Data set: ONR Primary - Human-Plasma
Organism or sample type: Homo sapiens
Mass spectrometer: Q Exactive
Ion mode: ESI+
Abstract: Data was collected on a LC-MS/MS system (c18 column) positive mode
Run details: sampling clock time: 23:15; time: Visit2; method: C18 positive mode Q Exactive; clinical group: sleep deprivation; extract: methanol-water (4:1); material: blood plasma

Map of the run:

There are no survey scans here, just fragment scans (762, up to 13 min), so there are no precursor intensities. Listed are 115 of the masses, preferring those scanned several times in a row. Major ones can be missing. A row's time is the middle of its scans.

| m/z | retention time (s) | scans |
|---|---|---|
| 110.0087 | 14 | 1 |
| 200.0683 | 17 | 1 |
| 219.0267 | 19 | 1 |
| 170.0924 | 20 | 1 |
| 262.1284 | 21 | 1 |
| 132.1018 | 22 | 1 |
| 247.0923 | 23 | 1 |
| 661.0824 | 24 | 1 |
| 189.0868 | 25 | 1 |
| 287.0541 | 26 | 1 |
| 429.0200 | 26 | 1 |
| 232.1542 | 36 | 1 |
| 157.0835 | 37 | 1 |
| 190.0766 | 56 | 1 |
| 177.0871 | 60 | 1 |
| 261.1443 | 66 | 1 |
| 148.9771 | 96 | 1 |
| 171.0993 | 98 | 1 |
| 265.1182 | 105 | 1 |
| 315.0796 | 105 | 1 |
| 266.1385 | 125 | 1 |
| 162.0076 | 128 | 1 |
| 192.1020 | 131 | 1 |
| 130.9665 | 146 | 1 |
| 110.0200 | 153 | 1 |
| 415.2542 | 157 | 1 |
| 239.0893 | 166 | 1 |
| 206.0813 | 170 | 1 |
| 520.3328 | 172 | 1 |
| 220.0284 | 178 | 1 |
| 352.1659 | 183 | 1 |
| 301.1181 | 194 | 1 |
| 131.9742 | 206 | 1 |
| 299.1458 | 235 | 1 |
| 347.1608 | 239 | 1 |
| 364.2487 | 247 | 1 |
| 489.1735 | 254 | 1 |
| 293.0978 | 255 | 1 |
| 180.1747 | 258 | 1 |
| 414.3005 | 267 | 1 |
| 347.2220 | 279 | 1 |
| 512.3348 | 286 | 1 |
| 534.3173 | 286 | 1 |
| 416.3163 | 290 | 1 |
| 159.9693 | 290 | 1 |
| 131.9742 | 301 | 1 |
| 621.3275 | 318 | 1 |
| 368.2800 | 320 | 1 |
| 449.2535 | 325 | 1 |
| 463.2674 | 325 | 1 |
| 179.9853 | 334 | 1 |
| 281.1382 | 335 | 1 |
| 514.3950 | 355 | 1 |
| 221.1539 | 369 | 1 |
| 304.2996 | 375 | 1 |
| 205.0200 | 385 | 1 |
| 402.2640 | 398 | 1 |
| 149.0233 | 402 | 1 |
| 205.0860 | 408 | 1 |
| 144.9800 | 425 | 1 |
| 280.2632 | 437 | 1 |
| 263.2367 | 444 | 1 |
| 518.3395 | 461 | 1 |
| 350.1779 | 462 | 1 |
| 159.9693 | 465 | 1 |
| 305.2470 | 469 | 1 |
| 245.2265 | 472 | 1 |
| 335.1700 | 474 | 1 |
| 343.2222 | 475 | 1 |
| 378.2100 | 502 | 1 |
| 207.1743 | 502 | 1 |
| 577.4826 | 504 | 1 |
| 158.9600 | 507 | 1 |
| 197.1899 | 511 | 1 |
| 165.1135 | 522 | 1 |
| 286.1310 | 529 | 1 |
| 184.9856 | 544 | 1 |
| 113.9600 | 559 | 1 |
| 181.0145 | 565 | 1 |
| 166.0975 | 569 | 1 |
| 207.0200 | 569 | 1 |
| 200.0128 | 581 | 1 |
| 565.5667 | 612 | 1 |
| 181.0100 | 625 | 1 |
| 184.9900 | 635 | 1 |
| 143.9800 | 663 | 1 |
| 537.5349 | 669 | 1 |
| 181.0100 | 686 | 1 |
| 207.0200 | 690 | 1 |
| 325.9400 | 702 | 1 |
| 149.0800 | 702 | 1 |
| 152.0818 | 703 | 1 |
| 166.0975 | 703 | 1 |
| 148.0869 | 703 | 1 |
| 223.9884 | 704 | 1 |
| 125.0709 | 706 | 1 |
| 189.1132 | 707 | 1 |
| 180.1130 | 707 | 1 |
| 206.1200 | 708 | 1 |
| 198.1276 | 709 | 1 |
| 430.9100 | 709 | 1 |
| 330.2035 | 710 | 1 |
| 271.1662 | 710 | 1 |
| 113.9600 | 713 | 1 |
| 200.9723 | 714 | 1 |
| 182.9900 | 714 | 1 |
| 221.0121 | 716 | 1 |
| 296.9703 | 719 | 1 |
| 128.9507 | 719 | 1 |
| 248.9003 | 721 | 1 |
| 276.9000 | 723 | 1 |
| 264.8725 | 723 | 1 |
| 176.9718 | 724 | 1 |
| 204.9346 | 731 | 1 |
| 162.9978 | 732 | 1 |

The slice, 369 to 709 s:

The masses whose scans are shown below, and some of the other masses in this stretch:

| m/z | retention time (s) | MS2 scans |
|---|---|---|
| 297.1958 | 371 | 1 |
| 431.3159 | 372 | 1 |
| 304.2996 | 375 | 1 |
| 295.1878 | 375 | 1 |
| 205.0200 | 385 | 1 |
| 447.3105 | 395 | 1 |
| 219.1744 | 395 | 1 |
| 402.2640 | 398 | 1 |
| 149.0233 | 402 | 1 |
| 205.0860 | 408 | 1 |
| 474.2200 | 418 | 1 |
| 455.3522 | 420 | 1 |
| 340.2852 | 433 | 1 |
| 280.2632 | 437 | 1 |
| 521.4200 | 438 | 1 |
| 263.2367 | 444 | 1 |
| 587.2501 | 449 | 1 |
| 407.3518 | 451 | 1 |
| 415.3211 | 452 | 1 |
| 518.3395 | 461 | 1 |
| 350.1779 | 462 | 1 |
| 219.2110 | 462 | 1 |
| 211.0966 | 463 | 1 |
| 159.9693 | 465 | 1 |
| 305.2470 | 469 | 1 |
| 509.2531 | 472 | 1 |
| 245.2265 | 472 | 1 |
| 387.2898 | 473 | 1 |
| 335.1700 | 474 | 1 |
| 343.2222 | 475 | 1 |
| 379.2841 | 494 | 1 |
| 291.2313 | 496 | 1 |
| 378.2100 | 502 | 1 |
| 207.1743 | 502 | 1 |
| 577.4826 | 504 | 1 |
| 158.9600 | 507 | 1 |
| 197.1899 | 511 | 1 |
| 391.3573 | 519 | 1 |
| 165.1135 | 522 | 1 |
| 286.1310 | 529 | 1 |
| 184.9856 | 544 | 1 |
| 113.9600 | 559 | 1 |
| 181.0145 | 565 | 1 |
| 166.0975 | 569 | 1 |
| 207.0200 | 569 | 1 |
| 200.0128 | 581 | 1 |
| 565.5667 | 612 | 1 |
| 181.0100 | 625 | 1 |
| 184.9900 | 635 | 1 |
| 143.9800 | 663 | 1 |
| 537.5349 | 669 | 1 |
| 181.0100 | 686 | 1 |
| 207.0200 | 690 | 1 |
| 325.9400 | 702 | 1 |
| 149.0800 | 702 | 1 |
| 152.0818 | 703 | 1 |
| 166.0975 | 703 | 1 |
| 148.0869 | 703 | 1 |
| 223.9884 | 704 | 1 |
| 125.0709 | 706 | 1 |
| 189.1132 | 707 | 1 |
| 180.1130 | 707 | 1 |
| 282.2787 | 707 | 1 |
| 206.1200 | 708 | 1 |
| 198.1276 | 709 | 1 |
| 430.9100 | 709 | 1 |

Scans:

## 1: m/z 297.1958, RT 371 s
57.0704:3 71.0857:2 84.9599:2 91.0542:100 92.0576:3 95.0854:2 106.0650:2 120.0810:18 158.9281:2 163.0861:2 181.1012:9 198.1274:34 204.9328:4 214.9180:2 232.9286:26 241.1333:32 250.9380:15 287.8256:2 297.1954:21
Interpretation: Likely 1,1-dibenzyl-3-tert-butylurea, CC(C)(C)NC(=O)N(Cc1ccccc1)Cc1ccccc1 (C19H24N2O, [M+H]+). Confidence 0.76. Class: Benzene and substituted derivatives.
Peak formulas, by exact mass:
- 297.1954 C19H25N2O+ (precursor)
- 241.1333 C15H17N2O+ (piece *NC(=O)N(Cc1ccccc1)Cc1ccccc1)
- 198.1274 C14H16N+ (piece *N(Cc1ccccc1)Cc1ccccc1)
- 181.1012 C14H13+
- 120.0810 C8H10N+
- 91.0542 C7H7+ benzyl/tropylium
Structure candidates for C19H24N2O [M+H]+, most likely first:
- 1,1-dibenzyl-3-tert-butylurea, CC(C)(C)NC(=O)N(Cc1ccccc1)Cc1ccccc1: 0.76
- something else: 0.24

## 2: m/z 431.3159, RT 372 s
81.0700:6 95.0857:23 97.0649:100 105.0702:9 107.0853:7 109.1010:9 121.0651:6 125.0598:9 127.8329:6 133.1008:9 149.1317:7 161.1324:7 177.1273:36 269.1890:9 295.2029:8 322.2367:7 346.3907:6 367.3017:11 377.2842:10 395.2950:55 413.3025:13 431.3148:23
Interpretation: The ion is C27H43O4+. Confidence 1.00. Class: Steroids and steroid derivatives.
Peak formulas, by exact mass:
- 431.3148 C27H43O4+ (precursor)
- 395.2950 C27H39O2+
- 377.2842 C27H37O+
- 269.1890 C19H25O+
- 177.1273 C12H17O+
- 161.1324 C12H17+
- 149.1317 C11H17+
- 133.1008 C10H13+
- 125.0598 C7H9O2+
- 121.0651 C8H9O+
- 109.1010 C8H13+
- 107.0853 C8H11+
- 105.0702 C8H9+
- 97.0649 C6H9O+
- 95.0857 C7H11+
- 81.0700 C6H9+

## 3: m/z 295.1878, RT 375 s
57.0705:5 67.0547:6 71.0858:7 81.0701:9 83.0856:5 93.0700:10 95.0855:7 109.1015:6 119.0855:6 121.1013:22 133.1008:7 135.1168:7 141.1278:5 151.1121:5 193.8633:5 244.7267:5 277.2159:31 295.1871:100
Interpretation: Small ions: 141.1278 C9H17O+, 109.1015 C8H13+, 95.0855 C7H11+, 93.0700 C7H9+, 83.0856 C6H11+, 81.0701 C6H9+, 71.0858 C5H11+, 67.0547 C5H7+.

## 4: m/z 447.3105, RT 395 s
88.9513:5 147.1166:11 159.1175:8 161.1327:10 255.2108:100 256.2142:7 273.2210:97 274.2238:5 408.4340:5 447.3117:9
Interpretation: C27H43O5+; most likely C27H42O5 as [M+H]+. No structure assigned. Confidence 0.97. Class: Steroids and steroid derivatives.
Peak formulas, by exact mass:
- 447.3117 C27H43O5+ (precursor)
- 273.2210 C19H29O+
- 255.2108 C19H27+
- 161.1327 C12H17+
- 159.1175 C12H15+
- 147.1166 C11H15+

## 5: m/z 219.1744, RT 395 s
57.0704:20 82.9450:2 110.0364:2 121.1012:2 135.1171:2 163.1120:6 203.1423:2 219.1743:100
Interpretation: The ion is C15H23O+. Confidence 1.00.
Peak formulas, by exact mass:
- 219.1743 C15H23O+ (precursor)
- 203.1423 C14H19O+
- 163.1120 C11H15O+
- 135.1171 C10H15+
- 121.1012 C9H13+
- 57.0704 C4H9+

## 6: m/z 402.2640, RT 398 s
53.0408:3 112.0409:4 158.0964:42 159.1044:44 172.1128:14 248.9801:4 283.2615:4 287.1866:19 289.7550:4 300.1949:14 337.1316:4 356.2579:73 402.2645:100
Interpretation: C24H36NO4+; most likely C24H35NO4 as [M+H]+. No structure assigned. Confidence 0.94. Class: Carboxylic acids and derivatives.
Peak formulas, by exact mass:
- 402.2645 C24H36NO4+ (precursor)
- 356.2579 C23H34NO2+
- 300.1949 C19H26NO2+
- 172.1128 C12H14N+
- 159.1044 C11H13N+•
- 158.0964 C11H12N+

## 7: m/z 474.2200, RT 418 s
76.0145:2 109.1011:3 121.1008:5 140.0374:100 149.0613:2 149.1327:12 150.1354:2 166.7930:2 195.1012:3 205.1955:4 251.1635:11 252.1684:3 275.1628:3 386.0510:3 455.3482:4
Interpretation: Small ions: 149.1327 C11H17+, 121.1008 C9H13+.

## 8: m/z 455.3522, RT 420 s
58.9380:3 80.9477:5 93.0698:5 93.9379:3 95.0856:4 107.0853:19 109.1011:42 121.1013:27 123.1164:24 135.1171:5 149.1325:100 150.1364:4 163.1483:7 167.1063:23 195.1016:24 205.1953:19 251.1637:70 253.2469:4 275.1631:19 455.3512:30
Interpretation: The ion is C30H47O3+. Confidence 1.00.
Peak formulas, by exact mass:
- 455.3512 C30H47O3+ (precursor)
- 275.1631 C17H23O3+
- 251.1637 C15H23O3+
- 205.1953 C15H25+
- 195.1016 C11H15O3+
- 167.1063 C10H15O2+
- 163.1483 C12H19+
- 149.1325 C11H17+
- 135.1171 C10H15+
- 123.1164 C9H15+
- 121.1013 C9H13+
- 109.1011 C8H13+
- 107.0853 C8H11+
- 95.0856 C7H11+
- 93.0698 C7H9+

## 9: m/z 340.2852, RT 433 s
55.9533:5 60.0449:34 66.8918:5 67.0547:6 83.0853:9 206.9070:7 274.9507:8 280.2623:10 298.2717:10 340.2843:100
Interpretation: The ion is C20H38NO3+. Confidence 0.97.
Peak formulas, by exact mass:
- 340.2843 C20H38NO3+ (precursor)
- 83.0853 C6H11+
- 67.0547 C5H7+
- 60.0449 C2H6NO+

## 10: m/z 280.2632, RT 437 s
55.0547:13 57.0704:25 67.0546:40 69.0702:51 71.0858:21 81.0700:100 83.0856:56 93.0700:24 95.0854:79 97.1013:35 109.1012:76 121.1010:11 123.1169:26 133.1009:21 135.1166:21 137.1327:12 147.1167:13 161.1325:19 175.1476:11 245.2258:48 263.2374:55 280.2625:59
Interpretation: The ion is C18H34NO+. Confidence 1.00. Class: Fatty Acyls.
Peak formulas, by exact mass:
- 280.2625 C18H34NO+ (precursor)
- 263.2374 C18H31O+
- 245.2258 C18H29+
- 147.1167 C11H15+
- 137.1327 C10H17+
- 135.1166 C10H15+
- 133.1009 C10H13+
- 123.1169 C9H15+
- 121.1010 C9H13+
- 109.1012 C8H13+
- 97.1013 C7H13+
- 95.0854 C7H11+
- 93.0700 C7H9+
- 83.0856 C6H11+
- 81.0700 C6H9+
- 71.0858 C5H11+
- 69.0702 C5H9+
- 67.0546 C5H7+
- 57.0704 C4H9+
- 55.0547 C4H7+

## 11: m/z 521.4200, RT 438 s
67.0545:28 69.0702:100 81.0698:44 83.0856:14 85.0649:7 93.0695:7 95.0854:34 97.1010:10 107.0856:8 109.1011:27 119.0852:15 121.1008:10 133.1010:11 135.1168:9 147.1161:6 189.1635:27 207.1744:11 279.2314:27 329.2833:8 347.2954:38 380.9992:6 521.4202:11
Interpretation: The ion is C32H57O5+. Confidence 0.93.
Peak formulas, by exact mass:
- 521.4202 C32H57O5+ (precursor)
- 347.2954 C23H39O2+
- 329.2833 C23H37O+
- 279.2314 C18H31O2+
- 207.1744 C14H23O+
- 189.1635 C14H21+
- 147.1161 C11H15+
- 135.1168 C10H15+
- 133.1010 C10H13+
- 121.1008 C9H13+
- 119.0852 C9H11+
- 109.1011 C8H13+
- 107.0856 C8H11+
- 97.1010 C7H13+
- 95.0854 C7H11+
- 93.0695 C7H9+
- 85.0649 C5H9O+
- 83.0856 C6H11+
- 81.0698 C6H9+
- 69.0702 C5H9+
- 67.0545 C5H7+

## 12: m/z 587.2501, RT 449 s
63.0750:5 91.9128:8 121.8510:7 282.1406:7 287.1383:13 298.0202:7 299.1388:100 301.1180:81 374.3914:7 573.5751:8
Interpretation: C32H35N4O7+; most likely C32H34N4O7 as [M+H]+. No structure assigned. Confidence 0.94. Class: Tetrapyrroles and derivatives.
Peak formulas, by exact mass:
- 301.1180 C16H17N2O4+
- 299.1388 C17H19N2O3+
- 287.1383 C16H19N2O3+

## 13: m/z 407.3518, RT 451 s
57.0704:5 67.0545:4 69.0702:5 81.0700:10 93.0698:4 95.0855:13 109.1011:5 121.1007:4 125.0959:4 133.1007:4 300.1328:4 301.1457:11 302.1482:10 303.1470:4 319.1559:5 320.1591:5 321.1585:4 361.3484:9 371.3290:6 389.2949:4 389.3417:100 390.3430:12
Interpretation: C26H47O3+; most likely C26H46O3 as [M+H]+. No structure assigned. Confidence 0.94.
Peak formulas, by exact mass:
- 389.3417 C26H45O2+
- 125.0959 C8H13O+
- 109.1011 C8H13+
- 95.0855 C7H11+
- 93.0698 C7H9+
- 81.0700 C6H9+
- 69.0702 C5H9+
- 67.0545 C5H7+
- 57.0704 C4H9+
Structure candidates for C26H46O3 [M+H]+, most likely first:
- 15-(3,4-dimethyl-5-pentylfuran-2-yl)-pentadecanoic acid, CCCCCc1oc(CCCCCCCCCCCCCCC(=O)O)c(C)c1C: 0.27
- 13-(5-nonylfuran-2-yl)tridecanoic acid, CCCCCCCCCc1ccc(CCCCCCCCCCCCC(=O)O)o1: 0.10
- 15-(5-hexyl-4-methylfuran-2-yl)pentadecanoic acid, CCCCCCc1oc(CCCCCCCCCCCCCCC(=O)O)cc1C: 0.06
- CCCCCCCc1oc(CCCCCCCCCCCCC(=O)O)c(C)c1C (in silico): 0.03
- something else: 0.54

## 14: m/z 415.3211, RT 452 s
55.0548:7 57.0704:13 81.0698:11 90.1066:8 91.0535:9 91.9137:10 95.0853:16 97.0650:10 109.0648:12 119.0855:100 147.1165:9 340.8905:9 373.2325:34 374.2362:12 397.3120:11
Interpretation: The ion is C27H43O3+. Confidence 0.99.
Peak formulas, by exact mass:
- 147.1165 C11H15+
- 119.0855 C9H11+
- 109.0648 C7H9O+
- 97.0650 C6H9O+
- 95.0853 C7H11+
- 91.0535 C7H7+
- 81.0698 C6H9+
- 57.0704 C4H9+
- 55.0548 C4H7+
Structure candidates for C27H46O5 [M+H-2H2O]+, most likely first:
- CCC1C(O)C2C(CC(O)C3(C)C(C(C)CC(C)C(=O)O)CCC23)C2(C)CCC(O)CC12: 0.13
- something else: 0.87

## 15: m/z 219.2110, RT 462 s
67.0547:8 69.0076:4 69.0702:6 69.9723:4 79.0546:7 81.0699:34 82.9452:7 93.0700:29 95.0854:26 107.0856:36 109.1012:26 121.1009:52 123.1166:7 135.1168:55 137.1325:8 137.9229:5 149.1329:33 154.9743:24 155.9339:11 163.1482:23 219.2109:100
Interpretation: The ion is C16H27+. Confidence 1.00.
Peak formulas, by exact mass:
- 219.2109 C16H27+ (precursor)
- 163.1482 C12H19+
- 149.1329 C11H17+
- 137.1325 C10H17+
- 135.1168 C10H15+
- 123.1166 C9H15+
- 121.1009 C9H13+
- 109.1012 C8H13+
- 107.0856 C8H11+
- 95.0854 C7H11+
- 93.0700 C7H9+
- 81.0699 C6H9+
- 79.0546 C6H7+
- 69.0702 C5H9+
- 67.0547 C5H7+

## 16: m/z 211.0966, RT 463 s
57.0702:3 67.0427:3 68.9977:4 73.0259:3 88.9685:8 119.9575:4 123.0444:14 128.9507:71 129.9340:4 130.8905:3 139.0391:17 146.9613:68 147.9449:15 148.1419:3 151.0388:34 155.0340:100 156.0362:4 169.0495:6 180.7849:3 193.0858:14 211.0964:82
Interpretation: The ion is C11H15O4+. Confidence 0.96.
Peak formulas, by exact mass:
- 211.0964 C11H15O4+ (precursor)
- 193.0858 C11H13O3+
- 169.0495 C8H9O4+
- 155.0340 C7H7O4+
- 151.0388 C8H7O3+
- 139.0391 C7H7O3+
- 123.0444 C7H7O2+
Structure candidates for C11H14O4 [M+H]+, most likely first:
- phlorisovalerophenone, CC(C)CC(=O)c1c(O)cc(O)cc1O: 0.13
- something else: 0.87

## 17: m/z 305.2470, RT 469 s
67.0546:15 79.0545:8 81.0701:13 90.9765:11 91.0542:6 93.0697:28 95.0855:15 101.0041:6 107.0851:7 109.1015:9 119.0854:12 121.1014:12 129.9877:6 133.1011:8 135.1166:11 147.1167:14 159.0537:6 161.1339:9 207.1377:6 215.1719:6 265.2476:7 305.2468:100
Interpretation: The ion is C20H33O2+. Confidence 1.00. Class: Fatty Acyls.
Peak formulas, by exact mass:
- 305.2468 C20H33O2+ (precursor)
- 207.1377 C13H19O2+
- 147.1167 C11H15+
- 135.1166 C10H15+
- 133.1011 C10H13+
- 121.1014 C9H13+
- 119.0854 C9H11+
- 109.1015 C8H13+
- 107.0851 C8H11+
- 95.0855 C7H11+
- 93.0697 C7H9+
- 91.0542 C7H7+
- 81.0701 C6H9+
- 79.0545 C6H7+
- 67.0546 C5H7+

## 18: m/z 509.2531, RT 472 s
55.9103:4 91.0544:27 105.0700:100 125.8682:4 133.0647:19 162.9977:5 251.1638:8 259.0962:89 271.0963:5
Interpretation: Formula only (level 4): ion C30H37O7+; adduct uncertain.
Peak formulas, by exact mass:
- 271.0963 C16H15O4+
- 259.0962 C15H15O4+
- 251.1638 C15H23O3+
- 133.0647 C9H9O+
- 105.0700 C8H9+
- 91.0544 C7H7+

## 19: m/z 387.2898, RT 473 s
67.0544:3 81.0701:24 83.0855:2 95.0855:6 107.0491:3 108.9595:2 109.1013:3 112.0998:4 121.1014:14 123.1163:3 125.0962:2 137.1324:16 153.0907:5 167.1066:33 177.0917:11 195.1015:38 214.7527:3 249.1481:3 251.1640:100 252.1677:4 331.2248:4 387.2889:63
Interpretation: C25H39O3+; most likely C25H38O3 as [M+H]+. No structure assigned. Confidence 0.96.
Peak formulas, by exact mass:
- 387.2889 C25H39O3+ (precursor)
- 251.1640 C15H23O3+
- 195.1015 C11H15O3+
- 177.0917 C11H13O2+
- 167.1066 C10H15O2+
- 153.0907 C9H13O2+
- 137.1324 C10H17+
- 121.1014 C9H13+
- 95.0855 C7H11+
- 81.0701 C6H9+
Structure candidates for C25H38O3 [M+H]+, most likely first:
- CC(C)CC(CC1=CCC2CC1C2(C)C)C1C(=O)C(C)(C)C(=O)C(C)(C)C1=O: 0.15
- C=CC1(CCC=C(C)C)CC(CC(C)C)C2=C(O1)C(C)(C)C(=O)C(C)(C)C2=O: 0.09
- CC(C)CC1CC2(CCC3CC2C3(C)C)OC2=C1C(=O)C(C)(C)C(=O)C2(C)C: 0.08
- CC(C)CC1CC2(CC3CC(C2)C3(C)C)OC2=C1C(=O)C(C)(C)C(=O)C2(C)C: 0.06
- CC(C)CC1C2=C(OC3(C)C=CC(C(C)C)CC13)C(C)(C)C(=O)C(C)(C)C2=O: 0.05
- something else: 0.57

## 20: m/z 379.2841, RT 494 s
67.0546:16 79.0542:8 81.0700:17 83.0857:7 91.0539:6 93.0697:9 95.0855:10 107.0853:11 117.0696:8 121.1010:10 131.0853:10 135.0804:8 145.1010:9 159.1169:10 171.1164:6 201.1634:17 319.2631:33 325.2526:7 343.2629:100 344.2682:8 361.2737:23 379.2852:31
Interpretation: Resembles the [M+H-H2O]+ spectrum of FA 18:2;O3 (m/z 311.2217); the precursor differs by +C5H8. That gives C23H39O4+. The formula is firmer than the structure.
Peak formulas, by exact mass:
- 379.2852 C23H39O4+ (precursor)
- 361.2737 C23H37O3+
- 343.2629 C23H35O2+
- 325.2526 C23H33O+
- 201.1634 C15H21+
- 171.1164 C13H15+
- 159.1169 C12H15+
- 145.1010 C11H13+
- 135.0804 C9H11O+
- 131.0853 C10H11+
- 121.1010 C9H13+
- 117.0696 C9H9+
- 107.0853 C8H11+
- 95.0855 C7H11+
- 93.0697 C7H9+
- 91.0539 C7H7+
- 83.0857 C6H11+
- 81.0700 C6H9+
- 79.0542 C6H7+
- 67.0546 C5H7+

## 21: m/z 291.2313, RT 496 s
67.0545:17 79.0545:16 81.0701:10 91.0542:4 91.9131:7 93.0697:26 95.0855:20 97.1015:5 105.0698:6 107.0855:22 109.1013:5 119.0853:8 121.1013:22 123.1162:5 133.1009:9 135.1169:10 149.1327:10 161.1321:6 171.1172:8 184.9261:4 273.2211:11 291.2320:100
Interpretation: The ion is C19H31O2+. Confidence 1.00. Class: Fatty Acyls.
Peak formulas, by exact mass:
- 291.2320 C19H31O2+ (precursor)
- 273.2211 C19H29O+
- 161.1321 C12H17+
- 149.1327 C11H17+
- 135.1169 C10H15+
- 133.1009 C10H13+
- 123.1162 C9H15+
- 121.1013 C9H13+
- 119.0853 C9H11+
- 109.1013 C8H13+
- 107.0855 C8H11+
- 105.0698 C8H9+
- 97.1015 C7H13+
- 95.0855 C7H11+
- 93.0697 C7H9+
- 91.0542 C7H7+
- 81.0701 C6H9+
- 79.0545 C6H7+
- 67.0545 C5H7+

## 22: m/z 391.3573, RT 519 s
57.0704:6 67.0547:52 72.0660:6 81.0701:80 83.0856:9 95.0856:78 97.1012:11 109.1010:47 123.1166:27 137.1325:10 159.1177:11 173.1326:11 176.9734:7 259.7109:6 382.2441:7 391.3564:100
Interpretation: The ion is C26H47O2+. Confidence 0.98. Class: Fatty Acyls.
Peak formulas, by exact mass:
- 391.3564 C26H47O2+ (precursor)
- 173.1326 C13H17+
- 159.1177 C12H15+
- 137.1325 C10H17+
- 123.1166 C9H15+
- 109.1010 C8H13+
- 97.1012 C7H13+
- 95.0856 C7H11+
- 83.0856 C6H11+
- 81.0701 C6H9+
- 67.0547 C5H7+
- 57.0704 C4H9+

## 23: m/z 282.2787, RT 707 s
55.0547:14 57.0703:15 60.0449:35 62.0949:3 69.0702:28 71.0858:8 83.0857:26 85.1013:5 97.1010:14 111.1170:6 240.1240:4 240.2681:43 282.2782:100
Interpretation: The ion is C18H36NO+. Confidence 1.00.
Peak formulas, by exact mass:
- 282.2782 C18H36NO+ (precursor)
- 240.2681 C16H34N+
- 111.1170 C8H15+
- 97.1010 C7H13+
- 85.1013 C6H13+
- 83.0857 C6H11+
- 71.0858 C5H11+
- 69.0702 C5H9+
- 60.0449 C2H6NO+
- 57.0703 C4H9+
- 55.0547 C4H7+
Structure candidates, most likely first:
- N-[(E)-hexadec-2-enyl]acetamide, CCCCCCCCCCCCCC=CCNC(C)=O as [M+H]+: 0.44
- N-[(2S,3R)-3-hydroxyhexadecan-2-yl]acetamide, CCCCCCCCCCCCCC(O)C(C)NC(C)=O as [M+H-H2O]+: 0.08
- something else: 0.48

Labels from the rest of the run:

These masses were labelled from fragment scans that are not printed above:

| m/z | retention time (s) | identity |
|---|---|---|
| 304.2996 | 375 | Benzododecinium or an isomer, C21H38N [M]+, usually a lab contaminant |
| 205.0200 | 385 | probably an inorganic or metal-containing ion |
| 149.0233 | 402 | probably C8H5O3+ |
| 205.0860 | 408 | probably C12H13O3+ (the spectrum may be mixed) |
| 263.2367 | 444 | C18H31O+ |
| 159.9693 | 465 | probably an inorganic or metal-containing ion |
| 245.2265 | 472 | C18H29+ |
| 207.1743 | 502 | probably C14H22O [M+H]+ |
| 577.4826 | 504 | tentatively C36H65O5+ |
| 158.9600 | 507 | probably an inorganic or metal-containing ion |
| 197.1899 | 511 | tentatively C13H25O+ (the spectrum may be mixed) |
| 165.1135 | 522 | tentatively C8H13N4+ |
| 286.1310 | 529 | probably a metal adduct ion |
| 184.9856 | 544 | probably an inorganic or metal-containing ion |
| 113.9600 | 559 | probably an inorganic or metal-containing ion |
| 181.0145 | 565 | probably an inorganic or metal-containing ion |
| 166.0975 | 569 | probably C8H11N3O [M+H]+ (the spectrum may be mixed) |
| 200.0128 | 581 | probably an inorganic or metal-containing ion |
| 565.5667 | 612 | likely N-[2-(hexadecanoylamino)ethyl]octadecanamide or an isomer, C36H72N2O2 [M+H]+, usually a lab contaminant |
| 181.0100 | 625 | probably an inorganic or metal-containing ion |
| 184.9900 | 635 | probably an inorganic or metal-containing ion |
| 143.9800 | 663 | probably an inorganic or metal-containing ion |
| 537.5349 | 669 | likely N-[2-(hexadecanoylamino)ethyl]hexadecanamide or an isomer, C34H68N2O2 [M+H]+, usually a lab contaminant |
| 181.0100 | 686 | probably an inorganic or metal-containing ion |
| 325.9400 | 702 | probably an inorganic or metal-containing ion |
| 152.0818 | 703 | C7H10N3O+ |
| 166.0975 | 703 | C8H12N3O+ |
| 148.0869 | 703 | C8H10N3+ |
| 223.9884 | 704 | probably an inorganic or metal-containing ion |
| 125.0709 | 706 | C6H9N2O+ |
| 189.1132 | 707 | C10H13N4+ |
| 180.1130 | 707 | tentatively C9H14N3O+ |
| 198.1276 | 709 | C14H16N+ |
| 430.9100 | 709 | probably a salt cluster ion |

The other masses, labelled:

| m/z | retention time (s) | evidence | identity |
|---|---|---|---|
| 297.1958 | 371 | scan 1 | likely 1,1-dibenzyl-3-tert-butylurea, C19H24N2O [M+H]+ |
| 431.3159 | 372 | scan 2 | C27H43O4+ |
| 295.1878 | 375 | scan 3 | unknown |
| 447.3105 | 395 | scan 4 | probably C27H42O5 [M+H]+ |
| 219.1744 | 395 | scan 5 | C15H23O+ |
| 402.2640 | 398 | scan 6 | probably C24H35NO4 [M+H]+ |
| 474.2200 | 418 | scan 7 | unknown |
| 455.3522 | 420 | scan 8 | C30H47O3+ |
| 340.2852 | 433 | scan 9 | C20H38NO3+ |
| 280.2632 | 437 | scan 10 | C18H34NO+ |
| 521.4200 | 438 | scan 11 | C32H57O5+ |
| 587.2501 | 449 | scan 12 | probably C32H34N4O7 [M+H]+ |
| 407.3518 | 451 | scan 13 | probably C26H46O3 [M+H]+ |
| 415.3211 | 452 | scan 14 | C27H43O3+ |
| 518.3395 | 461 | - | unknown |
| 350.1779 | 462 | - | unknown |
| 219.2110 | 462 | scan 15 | C16H27+ |
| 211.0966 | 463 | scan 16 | C11H15O4+ |
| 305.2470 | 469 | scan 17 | C20H33O2+ |
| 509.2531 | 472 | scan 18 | C30H37O7+ |
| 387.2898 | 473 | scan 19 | probably C25H38O3 [M+H]+ |
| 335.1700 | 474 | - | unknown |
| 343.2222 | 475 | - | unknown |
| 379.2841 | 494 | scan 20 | C23H39O4+ |
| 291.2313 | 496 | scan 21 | C19H31O2+ |
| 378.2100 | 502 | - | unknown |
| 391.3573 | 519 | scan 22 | C26H47O2+ |
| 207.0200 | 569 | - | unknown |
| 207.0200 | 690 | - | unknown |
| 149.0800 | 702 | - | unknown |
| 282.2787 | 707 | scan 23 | C18H36NO+ |
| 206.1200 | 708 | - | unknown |